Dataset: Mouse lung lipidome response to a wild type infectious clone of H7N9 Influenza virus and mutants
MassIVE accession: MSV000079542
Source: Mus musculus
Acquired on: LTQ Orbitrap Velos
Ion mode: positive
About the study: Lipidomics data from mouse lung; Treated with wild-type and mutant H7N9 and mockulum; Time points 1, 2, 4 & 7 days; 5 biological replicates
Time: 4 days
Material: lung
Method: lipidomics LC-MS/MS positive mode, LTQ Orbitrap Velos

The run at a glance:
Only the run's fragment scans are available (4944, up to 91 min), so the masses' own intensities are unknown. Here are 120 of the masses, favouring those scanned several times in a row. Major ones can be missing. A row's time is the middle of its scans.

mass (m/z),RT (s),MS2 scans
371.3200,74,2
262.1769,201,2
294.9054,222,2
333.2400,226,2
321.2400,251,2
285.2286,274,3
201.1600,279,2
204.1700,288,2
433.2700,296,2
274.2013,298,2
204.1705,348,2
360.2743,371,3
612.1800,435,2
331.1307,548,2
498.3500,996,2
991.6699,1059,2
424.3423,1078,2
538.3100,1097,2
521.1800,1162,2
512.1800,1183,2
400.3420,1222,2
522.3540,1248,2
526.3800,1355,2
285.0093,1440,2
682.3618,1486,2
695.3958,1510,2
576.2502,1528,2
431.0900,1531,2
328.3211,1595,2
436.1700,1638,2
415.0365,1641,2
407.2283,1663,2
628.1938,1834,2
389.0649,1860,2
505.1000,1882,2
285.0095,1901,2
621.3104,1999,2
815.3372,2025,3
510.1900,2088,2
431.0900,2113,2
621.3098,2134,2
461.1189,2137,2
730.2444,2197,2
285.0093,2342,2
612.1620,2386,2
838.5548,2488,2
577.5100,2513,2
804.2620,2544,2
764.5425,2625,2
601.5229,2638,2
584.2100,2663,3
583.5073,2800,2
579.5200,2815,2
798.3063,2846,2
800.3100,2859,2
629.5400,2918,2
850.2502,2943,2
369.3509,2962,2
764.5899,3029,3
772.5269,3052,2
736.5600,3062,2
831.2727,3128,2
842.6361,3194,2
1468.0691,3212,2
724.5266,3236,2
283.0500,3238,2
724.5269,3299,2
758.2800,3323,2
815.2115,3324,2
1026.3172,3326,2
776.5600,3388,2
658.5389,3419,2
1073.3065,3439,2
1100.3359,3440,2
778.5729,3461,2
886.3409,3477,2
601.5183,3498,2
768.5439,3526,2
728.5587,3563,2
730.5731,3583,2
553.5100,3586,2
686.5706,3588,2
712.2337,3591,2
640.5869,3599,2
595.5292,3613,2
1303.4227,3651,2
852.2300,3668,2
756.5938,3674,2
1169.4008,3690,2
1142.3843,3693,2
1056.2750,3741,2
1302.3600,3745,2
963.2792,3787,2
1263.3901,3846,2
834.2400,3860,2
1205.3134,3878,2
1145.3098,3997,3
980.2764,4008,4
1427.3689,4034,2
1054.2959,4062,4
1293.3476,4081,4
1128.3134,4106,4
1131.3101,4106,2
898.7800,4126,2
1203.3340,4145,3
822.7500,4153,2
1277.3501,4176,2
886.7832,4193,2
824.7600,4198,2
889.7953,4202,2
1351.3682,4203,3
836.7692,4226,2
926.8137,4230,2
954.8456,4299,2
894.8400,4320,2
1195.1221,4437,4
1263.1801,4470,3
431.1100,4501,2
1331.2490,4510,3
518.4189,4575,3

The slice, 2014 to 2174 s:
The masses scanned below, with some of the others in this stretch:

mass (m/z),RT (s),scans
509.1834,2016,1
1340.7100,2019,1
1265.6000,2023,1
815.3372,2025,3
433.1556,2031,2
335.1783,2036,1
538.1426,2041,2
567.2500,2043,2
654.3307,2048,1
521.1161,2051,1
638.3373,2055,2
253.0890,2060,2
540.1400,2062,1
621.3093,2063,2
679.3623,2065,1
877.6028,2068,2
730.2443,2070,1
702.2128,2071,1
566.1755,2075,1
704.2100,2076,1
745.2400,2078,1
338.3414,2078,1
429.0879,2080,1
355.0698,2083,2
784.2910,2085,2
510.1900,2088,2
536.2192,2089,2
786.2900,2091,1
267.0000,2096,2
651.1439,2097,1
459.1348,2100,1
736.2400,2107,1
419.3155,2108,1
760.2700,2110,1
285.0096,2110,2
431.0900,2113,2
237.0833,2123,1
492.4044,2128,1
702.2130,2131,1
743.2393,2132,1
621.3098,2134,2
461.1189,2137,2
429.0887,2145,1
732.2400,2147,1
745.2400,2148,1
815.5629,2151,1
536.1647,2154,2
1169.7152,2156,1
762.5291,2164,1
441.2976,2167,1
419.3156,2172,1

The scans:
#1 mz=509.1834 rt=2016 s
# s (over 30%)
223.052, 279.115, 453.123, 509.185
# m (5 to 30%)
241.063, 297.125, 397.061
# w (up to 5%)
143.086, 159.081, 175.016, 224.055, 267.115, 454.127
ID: Reads as metal adduct ion. (p = 0.66)

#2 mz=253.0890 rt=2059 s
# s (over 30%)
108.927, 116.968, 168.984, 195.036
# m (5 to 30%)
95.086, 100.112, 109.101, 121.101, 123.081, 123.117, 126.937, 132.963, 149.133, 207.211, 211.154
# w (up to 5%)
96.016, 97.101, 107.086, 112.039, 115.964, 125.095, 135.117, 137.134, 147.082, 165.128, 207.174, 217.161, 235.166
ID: Fragments with one fitting formula: 149.133 C11H17+, 123.117 C9H15+, 123.081 C8H11O+, 121.101 C9H13+, 109.101 C8H13+, 95.086 C7H11+.

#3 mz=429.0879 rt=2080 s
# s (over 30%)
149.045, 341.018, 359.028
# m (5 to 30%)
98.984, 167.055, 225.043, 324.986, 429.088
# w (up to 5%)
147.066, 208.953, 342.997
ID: Reads as siloxane background ion. (p = 0.95)

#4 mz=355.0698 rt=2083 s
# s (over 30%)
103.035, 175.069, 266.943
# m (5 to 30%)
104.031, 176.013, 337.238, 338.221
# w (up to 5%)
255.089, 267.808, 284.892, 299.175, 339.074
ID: Reads as siloxane background ion. This scan alone may not settle the call. (p = 0.93)

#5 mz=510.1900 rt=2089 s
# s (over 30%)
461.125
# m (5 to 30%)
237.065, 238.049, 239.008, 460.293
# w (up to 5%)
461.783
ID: Candidate ion formulas, none certain: C23H32N3O8S+, score 0.16.

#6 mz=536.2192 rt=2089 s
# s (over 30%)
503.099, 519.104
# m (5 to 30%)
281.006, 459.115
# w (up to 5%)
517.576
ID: Reads as siloxane background ion. This scan alone may not settle the call. (p = 0.93)

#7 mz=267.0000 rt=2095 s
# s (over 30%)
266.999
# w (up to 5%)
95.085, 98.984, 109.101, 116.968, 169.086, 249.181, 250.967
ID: Reads as inorganic or metal-containing ion. This scan alone may not settle the call. (p = 0.78)

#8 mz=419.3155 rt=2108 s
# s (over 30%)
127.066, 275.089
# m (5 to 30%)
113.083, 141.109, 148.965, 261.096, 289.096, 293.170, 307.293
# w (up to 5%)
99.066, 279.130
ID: Best ion formula, uncertain: C26H43O4+. This scan alone may not settle the call. Some main peaks are unassigned, so the spectrum may be mixed.

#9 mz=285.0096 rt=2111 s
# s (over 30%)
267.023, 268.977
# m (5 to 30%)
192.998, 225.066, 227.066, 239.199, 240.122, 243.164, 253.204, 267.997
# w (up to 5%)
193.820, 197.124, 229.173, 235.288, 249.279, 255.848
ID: Reads as inorganic or metal-containing ion. This scan alone may not settle the call. (p = 0.78)

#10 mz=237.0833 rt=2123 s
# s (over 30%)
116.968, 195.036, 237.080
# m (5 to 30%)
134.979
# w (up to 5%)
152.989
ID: Reads as inorganic or metal-containing ion. (p = 0.93)

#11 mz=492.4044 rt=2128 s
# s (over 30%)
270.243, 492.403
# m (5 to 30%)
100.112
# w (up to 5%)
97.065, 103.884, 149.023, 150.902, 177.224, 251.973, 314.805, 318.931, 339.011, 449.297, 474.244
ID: Candidate ion formulas, none certain: C30H54NO4+, score 0.70. Top candidate: [M+H]+ of C30H53NO4. If C30H54NO4+: fragment formulas: 270.243 C16H32NO2+, 149.023 C8H5O3+, 100.112 C6H14N+.

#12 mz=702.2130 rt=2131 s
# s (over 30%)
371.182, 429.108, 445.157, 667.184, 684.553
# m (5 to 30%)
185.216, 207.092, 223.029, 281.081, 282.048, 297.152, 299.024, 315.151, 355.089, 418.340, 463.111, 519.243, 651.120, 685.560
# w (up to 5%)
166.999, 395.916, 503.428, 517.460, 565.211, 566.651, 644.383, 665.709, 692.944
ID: Best formula C30H34F3N3O13 as [M+H]+; not identified further.
Peaks:
- 463.111 = C22H18F3N2O6+
- 297.152 = C13H23F2O5+
- 281.081 = C17H13O4+

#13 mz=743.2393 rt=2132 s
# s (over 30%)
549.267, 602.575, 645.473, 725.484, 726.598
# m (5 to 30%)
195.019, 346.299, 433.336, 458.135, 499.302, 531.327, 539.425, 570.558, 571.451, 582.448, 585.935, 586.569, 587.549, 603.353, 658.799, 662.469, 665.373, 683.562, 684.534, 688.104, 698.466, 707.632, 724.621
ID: Best ion formula, uncertain: C33H43O19+. Some main peaks are unassigned, so the spectrum may be mixed.

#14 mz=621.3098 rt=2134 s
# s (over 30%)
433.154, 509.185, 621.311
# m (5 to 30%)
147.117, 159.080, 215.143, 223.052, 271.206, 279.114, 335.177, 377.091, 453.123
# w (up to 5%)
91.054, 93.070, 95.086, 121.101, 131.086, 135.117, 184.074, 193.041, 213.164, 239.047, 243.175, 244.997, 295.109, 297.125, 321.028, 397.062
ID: Ion C33H51O7P2+, likely [M+H]+ of C33H50O7P2; structure open. (p = 0.94). Likely class: Benzene and substituted derivatives.
Peaks:
- 621.311 = C33H51O7P2+ precursor
- 509.185 = C25H35O7P2+
- 453.123 = C21H27O7P2+
- 433.154 = C19H31O7P2+
- 397.062 = C17H19O7P2+
- 377.091 = C15H23O7P2+
- 335.177 = C19H28O3P+
- 321.028 = C11H15O7P2+
- 297.125 = C15H22O4P+
- 295.109 = C15H20O4P+
- 279.114 = C15H20O3P+
- 271.206 = C19H27O+
- 244.997 = C5H11O7P2+
- 243.175 = C17H23O+
- 239.047 = C11H12O4P+
- 223.052 = C11H12O3P+
- 215.143 = C15H19O+
- 213.164 = C16H21+
- 159.080 = C11H11O+
- 147.117 = C11H15+
- 135.117 = C10H15+
- 131.086 = C10H11+
- 121.101 = C9H13+
- 95.086 = C7H11+
- 93.070 = C7H9+
- 91.054 = C7H7+

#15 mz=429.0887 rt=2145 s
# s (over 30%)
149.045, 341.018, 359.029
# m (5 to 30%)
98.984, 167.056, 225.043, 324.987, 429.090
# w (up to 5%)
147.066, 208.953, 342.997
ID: Reads as siloxane background ion. (p = 0.95)

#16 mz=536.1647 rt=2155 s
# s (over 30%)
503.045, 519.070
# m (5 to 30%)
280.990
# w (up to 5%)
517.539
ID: Reads as siloxane background ion. This scan alone may not settle the call. (p = 0.93)

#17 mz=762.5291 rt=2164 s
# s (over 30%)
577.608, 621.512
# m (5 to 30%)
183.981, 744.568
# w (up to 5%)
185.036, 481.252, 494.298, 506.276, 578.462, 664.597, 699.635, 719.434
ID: Best ion formula, uncertain: C40H77NO10P+. This scan alone may not settle the call. Some main peaks are unassigned, so the spectrum may be mixed.

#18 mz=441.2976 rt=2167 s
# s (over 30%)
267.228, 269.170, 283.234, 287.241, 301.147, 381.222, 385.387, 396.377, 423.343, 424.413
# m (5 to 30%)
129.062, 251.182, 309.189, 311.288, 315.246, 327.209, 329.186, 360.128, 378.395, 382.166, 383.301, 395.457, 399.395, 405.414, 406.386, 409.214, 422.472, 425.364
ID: Best ion formula, uncertain: C26H42NaO4+. This ion alone may not settle the call.

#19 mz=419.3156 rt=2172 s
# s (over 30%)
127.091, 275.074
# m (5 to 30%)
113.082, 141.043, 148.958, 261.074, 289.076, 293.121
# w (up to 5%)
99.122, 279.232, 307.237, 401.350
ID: The ion is C26H43O4+. This scan alone may not settle the call. Some main peaks are unassigned, so the spectrum may be mixed.

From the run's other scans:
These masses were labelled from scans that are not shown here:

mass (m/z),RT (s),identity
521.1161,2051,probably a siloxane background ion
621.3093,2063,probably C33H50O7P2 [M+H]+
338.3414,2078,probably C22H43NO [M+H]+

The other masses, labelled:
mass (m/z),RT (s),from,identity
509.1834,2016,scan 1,probably a metal adduct ion
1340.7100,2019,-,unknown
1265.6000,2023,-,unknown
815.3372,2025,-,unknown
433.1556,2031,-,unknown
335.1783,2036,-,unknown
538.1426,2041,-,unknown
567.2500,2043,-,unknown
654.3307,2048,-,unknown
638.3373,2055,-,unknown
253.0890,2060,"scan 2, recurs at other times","unknown (perhaps background, or a peak's tail)"
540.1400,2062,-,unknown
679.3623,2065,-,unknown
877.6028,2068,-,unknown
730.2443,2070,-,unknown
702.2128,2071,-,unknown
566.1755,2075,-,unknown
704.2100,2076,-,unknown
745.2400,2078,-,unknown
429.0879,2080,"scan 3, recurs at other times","probably a siloxane background ion (perhaps background, or a peak's tail)"
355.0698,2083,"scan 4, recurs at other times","probably a siloxane background ion (perhaps background, or a peak's tail)"
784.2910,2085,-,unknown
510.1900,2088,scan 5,unknown
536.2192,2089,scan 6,probably a siloxane background ion
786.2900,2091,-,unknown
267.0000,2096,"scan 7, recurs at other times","probably an inorganic or metal-containing ion (perhaps background, or a peak's tail)"
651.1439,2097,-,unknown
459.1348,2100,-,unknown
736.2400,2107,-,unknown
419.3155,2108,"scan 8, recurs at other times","tentatively C26H43O4+ (the spectrum may be mixed) (perhaps background, or a peak's tail)"
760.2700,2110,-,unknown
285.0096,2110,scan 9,probably an inorganic or metal-containing ion
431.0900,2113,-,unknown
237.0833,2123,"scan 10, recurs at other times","probably an inorganic or metal-containing ion (perhaps background, or a peak's tail)"
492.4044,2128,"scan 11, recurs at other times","unknown (perhaps background, or a peak's tail)"
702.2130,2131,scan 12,probably C30H34F3N3O13 [M+H]+
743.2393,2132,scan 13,tentatively C33H43O19+ (the spectrum may be mixed)
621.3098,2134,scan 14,probably C33H50O7P2 [M+H]+
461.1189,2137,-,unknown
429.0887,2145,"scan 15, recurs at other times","probably a siloxane background ion (perhaps background, or a peak's tail)"
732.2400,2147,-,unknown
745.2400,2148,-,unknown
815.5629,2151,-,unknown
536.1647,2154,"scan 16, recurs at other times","probably a siloxane background ion (perhaps background, or a peak's tail)"
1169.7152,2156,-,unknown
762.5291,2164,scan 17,tentatively C40H77NO10P+ (the spectrum may be mixed)
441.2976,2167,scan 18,tentatively C26H42NaO4+
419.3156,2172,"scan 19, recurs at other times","probably C26H43O4+ (the spectrum may be mixed) (perhaps background, or a peak's tail)"